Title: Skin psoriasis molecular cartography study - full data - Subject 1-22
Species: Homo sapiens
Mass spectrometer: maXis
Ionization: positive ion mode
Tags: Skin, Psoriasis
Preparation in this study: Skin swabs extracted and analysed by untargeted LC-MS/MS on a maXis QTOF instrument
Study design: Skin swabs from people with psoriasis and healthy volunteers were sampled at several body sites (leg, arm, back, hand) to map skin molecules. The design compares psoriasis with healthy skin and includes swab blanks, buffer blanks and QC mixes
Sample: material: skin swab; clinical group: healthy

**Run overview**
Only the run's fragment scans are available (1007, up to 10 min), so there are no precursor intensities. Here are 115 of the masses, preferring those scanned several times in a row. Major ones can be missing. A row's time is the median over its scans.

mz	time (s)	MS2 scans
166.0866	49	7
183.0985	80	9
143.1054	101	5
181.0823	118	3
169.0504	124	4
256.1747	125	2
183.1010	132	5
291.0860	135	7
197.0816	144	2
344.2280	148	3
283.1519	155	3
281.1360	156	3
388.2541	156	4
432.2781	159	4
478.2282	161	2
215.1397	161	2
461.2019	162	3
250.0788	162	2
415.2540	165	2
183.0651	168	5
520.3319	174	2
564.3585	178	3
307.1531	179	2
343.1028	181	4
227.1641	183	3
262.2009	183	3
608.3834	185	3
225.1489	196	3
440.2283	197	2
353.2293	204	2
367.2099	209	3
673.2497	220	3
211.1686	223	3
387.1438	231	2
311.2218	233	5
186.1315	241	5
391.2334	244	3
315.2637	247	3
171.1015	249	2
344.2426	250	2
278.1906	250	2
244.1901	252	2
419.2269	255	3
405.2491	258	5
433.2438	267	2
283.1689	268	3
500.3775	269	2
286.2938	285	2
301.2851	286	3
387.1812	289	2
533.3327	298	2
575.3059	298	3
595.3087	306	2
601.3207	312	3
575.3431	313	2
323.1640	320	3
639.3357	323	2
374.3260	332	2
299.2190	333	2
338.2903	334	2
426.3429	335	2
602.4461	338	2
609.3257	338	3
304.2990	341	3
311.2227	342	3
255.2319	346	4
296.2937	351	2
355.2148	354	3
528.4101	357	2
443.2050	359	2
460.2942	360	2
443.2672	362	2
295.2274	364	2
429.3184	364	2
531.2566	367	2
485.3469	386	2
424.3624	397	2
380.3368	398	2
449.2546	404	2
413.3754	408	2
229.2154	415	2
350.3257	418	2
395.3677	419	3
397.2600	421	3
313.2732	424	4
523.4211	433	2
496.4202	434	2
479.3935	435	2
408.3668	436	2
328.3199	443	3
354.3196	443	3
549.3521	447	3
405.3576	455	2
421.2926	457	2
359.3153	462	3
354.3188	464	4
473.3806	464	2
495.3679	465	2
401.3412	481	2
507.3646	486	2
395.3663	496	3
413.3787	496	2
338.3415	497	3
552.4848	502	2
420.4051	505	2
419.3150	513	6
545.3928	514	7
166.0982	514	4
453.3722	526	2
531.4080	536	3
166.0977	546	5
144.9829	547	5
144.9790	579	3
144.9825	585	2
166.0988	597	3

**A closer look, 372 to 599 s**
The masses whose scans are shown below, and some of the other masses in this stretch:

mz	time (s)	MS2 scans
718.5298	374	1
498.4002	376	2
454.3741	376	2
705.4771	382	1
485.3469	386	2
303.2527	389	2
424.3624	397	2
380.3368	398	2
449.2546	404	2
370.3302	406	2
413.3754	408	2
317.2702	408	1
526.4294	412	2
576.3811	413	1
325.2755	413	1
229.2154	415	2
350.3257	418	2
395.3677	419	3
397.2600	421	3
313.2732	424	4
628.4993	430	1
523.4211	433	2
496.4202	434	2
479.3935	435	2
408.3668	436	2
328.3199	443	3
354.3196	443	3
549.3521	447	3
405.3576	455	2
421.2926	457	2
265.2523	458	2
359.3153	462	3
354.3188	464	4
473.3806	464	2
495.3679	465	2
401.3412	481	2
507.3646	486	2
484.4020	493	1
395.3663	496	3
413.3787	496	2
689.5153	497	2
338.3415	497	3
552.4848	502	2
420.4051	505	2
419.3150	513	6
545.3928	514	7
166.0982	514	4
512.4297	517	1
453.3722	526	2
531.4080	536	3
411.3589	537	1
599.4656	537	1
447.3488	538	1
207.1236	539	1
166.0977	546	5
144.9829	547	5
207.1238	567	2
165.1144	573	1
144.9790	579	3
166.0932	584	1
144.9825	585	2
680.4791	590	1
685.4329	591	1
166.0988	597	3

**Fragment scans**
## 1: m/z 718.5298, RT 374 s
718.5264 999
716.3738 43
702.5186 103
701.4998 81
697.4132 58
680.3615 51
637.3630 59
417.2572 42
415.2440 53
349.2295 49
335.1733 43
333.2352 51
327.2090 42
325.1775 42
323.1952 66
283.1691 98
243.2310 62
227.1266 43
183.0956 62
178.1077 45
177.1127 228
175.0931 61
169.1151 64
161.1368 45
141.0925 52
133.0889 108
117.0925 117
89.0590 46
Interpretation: Tentative composition C35H76NO13+.
Peak formulas, by exact mass:
718.5264: C35H76NO13+ precursor
701.4998: C35H73O13+ loss of NH3
335.1733: C18H25NO5+•
327.2090: C25H27+
325.1775: C21H25O3+
283.1691: C19H23O2+
243.2310: C15H31O2+
227.1266: C12H19O4+
178.1077: C7H16NO4+
177.1127: C8H17O4+
89.0590: C4H9O2+

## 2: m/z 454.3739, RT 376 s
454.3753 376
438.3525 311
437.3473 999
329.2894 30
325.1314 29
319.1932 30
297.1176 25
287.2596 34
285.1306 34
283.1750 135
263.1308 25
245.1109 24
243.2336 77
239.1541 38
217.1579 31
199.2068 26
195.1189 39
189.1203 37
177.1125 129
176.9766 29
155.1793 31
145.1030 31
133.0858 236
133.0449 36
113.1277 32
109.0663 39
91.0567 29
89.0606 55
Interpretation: Ion C23H52NO7+, likely [M+NH4]+ of C23H48O7; structure open. Class: Organooxygen compounds.
Peak formulas, by exact mass:
454.3753: C23H52NO7+ precursor
437.3473: C23H49O7+ loss of NH3
283.1750: C12H27O7+
177.1125: C8H17O4+
133.0858: C6H13O3+
89.0606: C4H9O2+
Chance of each structure for C23H48O7 [M+NH4]+:
CCCCCCCCCCCOCCOCCOCCOCCOCCOCCO: 50%
none of these: 50%

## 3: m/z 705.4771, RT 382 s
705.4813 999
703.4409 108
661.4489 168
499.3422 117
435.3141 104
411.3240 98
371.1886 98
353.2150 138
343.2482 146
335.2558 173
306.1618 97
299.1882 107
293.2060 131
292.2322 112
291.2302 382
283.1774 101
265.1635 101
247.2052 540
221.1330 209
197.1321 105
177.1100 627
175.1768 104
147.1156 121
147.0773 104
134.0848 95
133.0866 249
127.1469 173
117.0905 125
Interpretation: Tentative composition C37H69O12+.
Peak formulas, by exact mass:
705.4813: C37H69O12+ precursor
661.4489: C35H65O11+ loss of C2H4O
371.1886: C15H31O10+
353.2150: C16H33O8+
343.2482: C19H35O5+
335.2558: C21H35O3+
306.1618: C21H22O2+•
291.2302: C19H31O2+
265.1635: C12H25O6+
247.2052: C17H27O+
221.1330: C17H17+
197.1321: C15H17+
147.1156: C11H15+
133.0866: C6H13O3+
127.1469: C9H19+
117.0905: C6H13O2+
Chance of each structure for C37H68O12 [M+H]+:
CCCCCCCCCc1ccc(OCCOCCOCCOCCOCCOCCOCCOCCOCCOCCOCCO)cc1: 37%
CCC(C)CCC(CC)c1ccc(OCCOCCOCCOCCOCCOCCOCCOCCOCCOCCOCCO)cc1: 14%
CCCCCC(C)(CC)c1ccc(OCCOCCOCCOCCOCCOCCOCCOCCOCCOCCOCCO)cc1: 9%
CCCCCCC(C)(C)c1ccc(OCCOCCOCCOCCOCCOCCOCCOCCOCCOCCOCCO)cc1: 5%
none of these: 35%

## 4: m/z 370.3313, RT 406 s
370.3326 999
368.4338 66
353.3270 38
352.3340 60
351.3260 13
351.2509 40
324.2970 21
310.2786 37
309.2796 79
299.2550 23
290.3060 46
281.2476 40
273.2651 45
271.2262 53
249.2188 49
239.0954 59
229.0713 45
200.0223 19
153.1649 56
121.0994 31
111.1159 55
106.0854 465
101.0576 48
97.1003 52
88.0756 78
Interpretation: Composition C22H44NO3+; not identified further.
Peak formulas, by exact mass:
370.3326: C22H44NO3+ precursor
309.2796: C20H37O2+ loss of C2H7NO
281.2476: C18H33O2+ loss of C4H11NO
271.2262: C16H31O3+ loss of C6H13N
153.1649: C11H21+
111.1159: C8H15+
106.0854: C4H12NO2+
97.1003: C7H13+
88.0756: C4H10NO+

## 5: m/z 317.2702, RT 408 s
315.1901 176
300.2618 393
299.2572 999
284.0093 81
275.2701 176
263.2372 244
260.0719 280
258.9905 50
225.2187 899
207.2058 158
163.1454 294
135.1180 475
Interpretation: Ion C18H37O4+, likely [M+H]+ of C18H36O4; structure open. Much of the strong signal is not assigned to this ion.

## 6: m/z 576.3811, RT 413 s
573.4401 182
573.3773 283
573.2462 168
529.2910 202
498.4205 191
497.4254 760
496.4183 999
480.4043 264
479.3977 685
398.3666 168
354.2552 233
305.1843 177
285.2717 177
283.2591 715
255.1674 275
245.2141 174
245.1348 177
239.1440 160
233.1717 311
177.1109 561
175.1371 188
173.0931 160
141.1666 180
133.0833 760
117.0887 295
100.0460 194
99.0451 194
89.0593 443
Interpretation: Tentative composition C26H58NO10S+. Another ion of the same compound would help confirm this.

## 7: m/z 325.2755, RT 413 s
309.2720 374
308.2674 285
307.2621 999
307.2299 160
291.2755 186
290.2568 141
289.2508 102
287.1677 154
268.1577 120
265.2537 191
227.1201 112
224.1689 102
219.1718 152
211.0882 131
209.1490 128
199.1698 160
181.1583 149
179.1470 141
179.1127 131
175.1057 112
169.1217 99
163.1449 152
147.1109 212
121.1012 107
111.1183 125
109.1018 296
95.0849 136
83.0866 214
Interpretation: Tentative composition C20H37O3+. A better scan would help confirm this.

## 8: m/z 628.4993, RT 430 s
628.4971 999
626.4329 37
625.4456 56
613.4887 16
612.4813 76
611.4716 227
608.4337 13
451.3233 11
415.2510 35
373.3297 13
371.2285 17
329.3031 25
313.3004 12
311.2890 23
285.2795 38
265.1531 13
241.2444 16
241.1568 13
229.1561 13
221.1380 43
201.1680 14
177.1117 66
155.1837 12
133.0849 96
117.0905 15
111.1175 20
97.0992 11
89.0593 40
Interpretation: Ion C32H70NO10+, likely [M+NH4]+ of C32H66O10; structure open. Class: Organooxygen compounds.
Peak formulas, by exact mass:
628.4971: C32H70NO10+ precursor
611.4716: C32H67O10+ loss of NH3
415.2510: C18H39O10+
371.2285: C16H35O9+
329.3031: C20H41O3+
285.2795: C18H37O2+
241.1568: C17H21O+
221.1380: C10H21O5+
177.1117: C8H17O4+
133.0849: C6H13O3+
117.0905: C6H13O2+
111.1175: C8H15+
89.0593: C4H9O2+
Chance of each structure for C32H66O10 [M+NH4]+:
CCCCCCCCCCCCCCOCCOCCOCCOCCOCCOCCOCCOCCOCCO: 47%
none of these: 53%

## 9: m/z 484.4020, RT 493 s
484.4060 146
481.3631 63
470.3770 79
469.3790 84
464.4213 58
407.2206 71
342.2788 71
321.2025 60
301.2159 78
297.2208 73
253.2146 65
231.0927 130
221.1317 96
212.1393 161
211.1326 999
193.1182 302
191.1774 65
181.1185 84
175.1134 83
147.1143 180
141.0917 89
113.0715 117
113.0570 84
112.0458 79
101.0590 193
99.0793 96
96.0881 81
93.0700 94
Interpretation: Tentative composition C28H54NO5+. A better scan would help confirm this.
Peak formulas, by exact mass:
253.2146: C16H29O2+
221.1317: C17H17+
211.1326: C12H19O3+
141.0917: C8H13O2+
101.0590: C5H9O2+
99.0793: C6H11O+
93.0700: C7H9+

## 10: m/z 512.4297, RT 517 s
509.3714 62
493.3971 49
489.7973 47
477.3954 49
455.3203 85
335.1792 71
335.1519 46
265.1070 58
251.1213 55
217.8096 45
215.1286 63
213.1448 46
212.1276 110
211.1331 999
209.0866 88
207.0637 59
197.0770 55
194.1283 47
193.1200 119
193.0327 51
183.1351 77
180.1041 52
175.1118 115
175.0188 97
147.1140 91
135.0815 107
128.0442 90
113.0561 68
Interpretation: Ion C30H58NO5+, likely [M+NH4]+ of C30H54O5; structure open. Another ion of the same compound would help confirm this.
Peak formulas, by exact mass:
477.3954: C30H53O4+ loss of H2O + NH3
215.1286: C11H19O4+
212.1276: C11H18NO3+
211.1331: C12H19O3+
175.1118: C12H15O+
135.0815: C9H11O+

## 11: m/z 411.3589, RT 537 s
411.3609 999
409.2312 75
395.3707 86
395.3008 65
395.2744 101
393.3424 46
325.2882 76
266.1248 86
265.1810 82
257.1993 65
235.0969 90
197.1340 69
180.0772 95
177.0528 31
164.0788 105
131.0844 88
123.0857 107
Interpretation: Tentative composition C27H48NaO+. A better scan would help confirm this.

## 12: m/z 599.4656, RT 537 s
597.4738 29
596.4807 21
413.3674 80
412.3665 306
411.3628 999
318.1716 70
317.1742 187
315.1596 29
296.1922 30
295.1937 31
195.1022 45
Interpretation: Ion C38H63O5+, likely [M+H]+ of C38H62O5; structure open.
Peak formulas, by exact mass:
411.3628: C29H47O+
317.1742: C19H25O4+
195.1022: C11H15O3+
Chance of each structure for C38H62O5 [M+H]+:
CCC(CCC(C)C1CCC2C3C(=O)C=C4CC(OC(=O)CCCCCCCC(=O)O)CCC4(C)C3CCC12C)C(C)C (in silico): 15%
none of these: 85%

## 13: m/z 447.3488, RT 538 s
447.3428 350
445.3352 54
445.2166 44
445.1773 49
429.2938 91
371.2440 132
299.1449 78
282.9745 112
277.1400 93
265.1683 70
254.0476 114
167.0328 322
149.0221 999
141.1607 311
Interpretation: Ion C28H47O4+, likely [M+H]+ of C28H46O4; structure open. A better scan would help confirm this.
Peak formulas, by exact mass:
447.3428: C28H47O4+ precursor
167.0328: C8H7O4+
149.0221: C8H5O3+

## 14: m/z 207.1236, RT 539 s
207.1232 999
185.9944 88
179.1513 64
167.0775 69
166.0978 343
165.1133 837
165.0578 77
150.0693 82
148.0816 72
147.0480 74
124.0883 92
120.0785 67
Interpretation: Composition C10H15N4O+; not identified further. A better scan would help confirm this.
Peak formulas, by exact mass:
207.1232: C10H15N4O+ precursor
166.0978: C8H12N3O+ loss of C2H3N
165.1133: C8H13N4+ loss of C2H2O

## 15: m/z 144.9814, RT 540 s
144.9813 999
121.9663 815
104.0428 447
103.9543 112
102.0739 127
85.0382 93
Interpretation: Tentative composition C2H7ClO3P+. A better scan would help confirm this. Much of the strong signal is not assigned to this ion.

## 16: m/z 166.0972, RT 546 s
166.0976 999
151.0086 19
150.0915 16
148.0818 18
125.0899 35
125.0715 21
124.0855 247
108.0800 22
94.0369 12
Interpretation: Tentative composition C8H12N3O+. A better scan would help confirm this.

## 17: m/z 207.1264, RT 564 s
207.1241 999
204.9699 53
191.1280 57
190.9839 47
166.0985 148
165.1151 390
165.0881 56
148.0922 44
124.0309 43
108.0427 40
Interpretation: Tentative composition C10H15N4O+.

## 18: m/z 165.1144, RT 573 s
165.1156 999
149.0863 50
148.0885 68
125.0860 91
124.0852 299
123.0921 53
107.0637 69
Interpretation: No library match. No formula scored well. Mass differences fit NH3 to 148.0885. Fragments with one fitting formula: 123.0921 C7H11N2+.

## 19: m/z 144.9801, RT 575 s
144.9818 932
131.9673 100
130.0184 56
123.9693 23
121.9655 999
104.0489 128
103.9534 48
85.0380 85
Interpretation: Reads as inorganic or metal-containing ion. A better scan would help confirm this.

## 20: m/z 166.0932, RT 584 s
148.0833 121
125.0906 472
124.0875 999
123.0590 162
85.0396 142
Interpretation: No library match. No formula scored well. Mass differences fit H2O to 148.0833. Fragments with one fitting formula: 85.0396 C3H5N2O+.

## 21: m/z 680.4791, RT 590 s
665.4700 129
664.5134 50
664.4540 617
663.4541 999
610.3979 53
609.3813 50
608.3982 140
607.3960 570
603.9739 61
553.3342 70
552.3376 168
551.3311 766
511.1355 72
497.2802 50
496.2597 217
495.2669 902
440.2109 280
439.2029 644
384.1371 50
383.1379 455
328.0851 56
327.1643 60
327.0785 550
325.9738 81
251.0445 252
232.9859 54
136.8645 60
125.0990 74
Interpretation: Composition C42H67NO4P+; not identified further. Class: Organic phosphoric acids and derivatives.
Peak formulas, by exact mass:
663.4541: C42H64O4P+ loss of NH3
610.3979: C37H57NO4P+ loss of C5H10
552.3376: C34H49O4P+•
551.3311: C34H48O4P+
497.2802: C30H42O4P+
496.2597: C29H39NO4P+
495.2669: C30H40O4P+
440.2109: C26H33O4P+•
439.2029: C26H32O4P+
384.1371: C21H23NO4P+
383.1379: C22H24O4P+

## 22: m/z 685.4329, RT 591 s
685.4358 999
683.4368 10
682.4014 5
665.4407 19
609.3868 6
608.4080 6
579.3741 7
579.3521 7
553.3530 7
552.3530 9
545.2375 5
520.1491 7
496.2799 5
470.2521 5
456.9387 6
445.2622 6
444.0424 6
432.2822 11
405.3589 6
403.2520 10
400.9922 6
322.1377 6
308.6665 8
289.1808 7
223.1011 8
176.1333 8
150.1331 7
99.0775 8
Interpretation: Tentative composition C42H63NaO4P+. Another ion of the same compound would help confirm this.

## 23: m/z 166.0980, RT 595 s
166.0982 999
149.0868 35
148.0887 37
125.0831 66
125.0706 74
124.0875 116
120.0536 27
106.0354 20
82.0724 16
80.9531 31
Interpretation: Tentative composition C8H12N3O+. A better scan would help confirm this.
Peak formulas, by exact mass:
166.0982: C8H12N3O+ precursor
125.0706: C6H9N2O+ loss of C2H3N
124.0875: C6H10N3+ loss of C2H2O

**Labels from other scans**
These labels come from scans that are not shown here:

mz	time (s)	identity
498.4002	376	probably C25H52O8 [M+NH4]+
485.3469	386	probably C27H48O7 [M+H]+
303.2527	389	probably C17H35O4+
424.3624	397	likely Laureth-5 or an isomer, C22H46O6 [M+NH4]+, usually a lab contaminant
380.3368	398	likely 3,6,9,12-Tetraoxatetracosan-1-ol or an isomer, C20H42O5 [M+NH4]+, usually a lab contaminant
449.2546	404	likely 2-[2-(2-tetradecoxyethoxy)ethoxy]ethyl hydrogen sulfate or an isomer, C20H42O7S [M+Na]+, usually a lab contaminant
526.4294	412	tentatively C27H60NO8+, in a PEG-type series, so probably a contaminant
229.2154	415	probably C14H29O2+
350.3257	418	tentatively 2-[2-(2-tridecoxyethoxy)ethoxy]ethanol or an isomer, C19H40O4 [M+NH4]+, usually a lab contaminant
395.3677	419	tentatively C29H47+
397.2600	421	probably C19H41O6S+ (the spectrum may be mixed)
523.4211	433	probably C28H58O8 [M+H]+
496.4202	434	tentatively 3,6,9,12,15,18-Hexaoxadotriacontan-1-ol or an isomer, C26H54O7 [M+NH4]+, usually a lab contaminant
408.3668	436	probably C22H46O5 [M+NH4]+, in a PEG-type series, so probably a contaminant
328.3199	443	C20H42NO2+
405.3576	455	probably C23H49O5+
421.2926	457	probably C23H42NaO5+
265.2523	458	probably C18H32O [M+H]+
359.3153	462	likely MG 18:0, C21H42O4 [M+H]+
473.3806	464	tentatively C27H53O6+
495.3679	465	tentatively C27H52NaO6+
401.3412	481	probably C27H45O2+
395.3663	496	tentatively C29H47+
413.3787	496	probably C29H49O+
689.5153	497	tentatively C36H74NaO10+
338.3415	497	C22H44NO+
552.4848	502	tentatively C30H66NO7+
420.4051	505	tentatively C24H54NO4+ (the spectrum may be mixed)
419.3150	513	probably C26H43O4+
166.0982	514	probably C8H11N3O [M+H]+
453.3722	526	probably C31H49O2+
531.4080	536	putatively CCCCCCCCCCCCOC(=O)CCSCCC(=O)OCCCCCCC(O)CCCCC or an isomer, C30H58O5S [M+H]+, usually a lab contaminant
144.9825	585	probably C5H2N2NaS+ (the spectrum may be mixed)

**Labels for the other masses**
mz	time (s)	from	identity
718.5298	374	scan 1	tentatively C35H76NO13+
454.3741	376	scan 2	probably C23H48O7 [M+NH4]+
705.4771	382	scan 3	tentatively C37H69O12+
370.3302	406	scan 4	C22H44NO3+
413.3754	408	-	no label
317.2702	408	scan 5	probably C18H36O4 [M+H]+ (the spectrum may be mixed)
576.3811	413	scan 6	tentatively C26H58NO10S+
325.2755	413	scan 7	tentatively C20H37O3+
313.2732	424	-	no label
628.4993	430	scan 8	probably C32H66O10 [M+NH4]+
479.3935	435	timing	probably [M+H]+ of the molecule that gives 496.4202 (tentatively 3,6,9,12,15,18-Hexaoxadotriacontan-1-ol or an isomer), usually a lab contaminant
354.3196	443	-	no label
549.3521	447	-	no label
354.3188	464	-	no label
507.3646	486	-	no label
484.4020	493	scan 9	tentatively C28H54NO5+
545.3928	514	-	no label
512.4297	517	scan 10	probably C30H54O5 [M+NH4]+
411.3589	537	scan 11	tentatively C27H48NaO+
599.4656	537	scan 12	probably C38H62O5 [M+H]+
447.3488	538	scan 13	probably C28H46O4 [M+H]+
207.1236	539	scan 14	probably C10H15N4O+
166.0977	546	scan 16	tentatively C8H12N3O+
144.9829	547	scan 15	tentatively C2H7ClO3P+ (the spectrum may be mixed)
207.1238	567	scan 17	tentatively C10H15N4O+
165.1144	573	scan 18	no label
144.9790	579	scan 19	probably an inorganic or metal-containing ion
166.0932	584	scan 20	no label
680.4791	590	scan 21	C42H67NO4P+
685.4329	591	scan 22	tentatively C42H63NaO4P+
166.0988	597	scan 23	tentatively C8H12N3O+

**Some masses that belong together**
- At 434 s, 2 masses probably come from one molecule, tentatively 3,6,9,12,15,18-Hexaoxadotriacontan-1-ol or an isomer (C26H54O7), usually a lab contaminant: 496.4202 [M+NH4]+ and 479.3935 [M+H]+.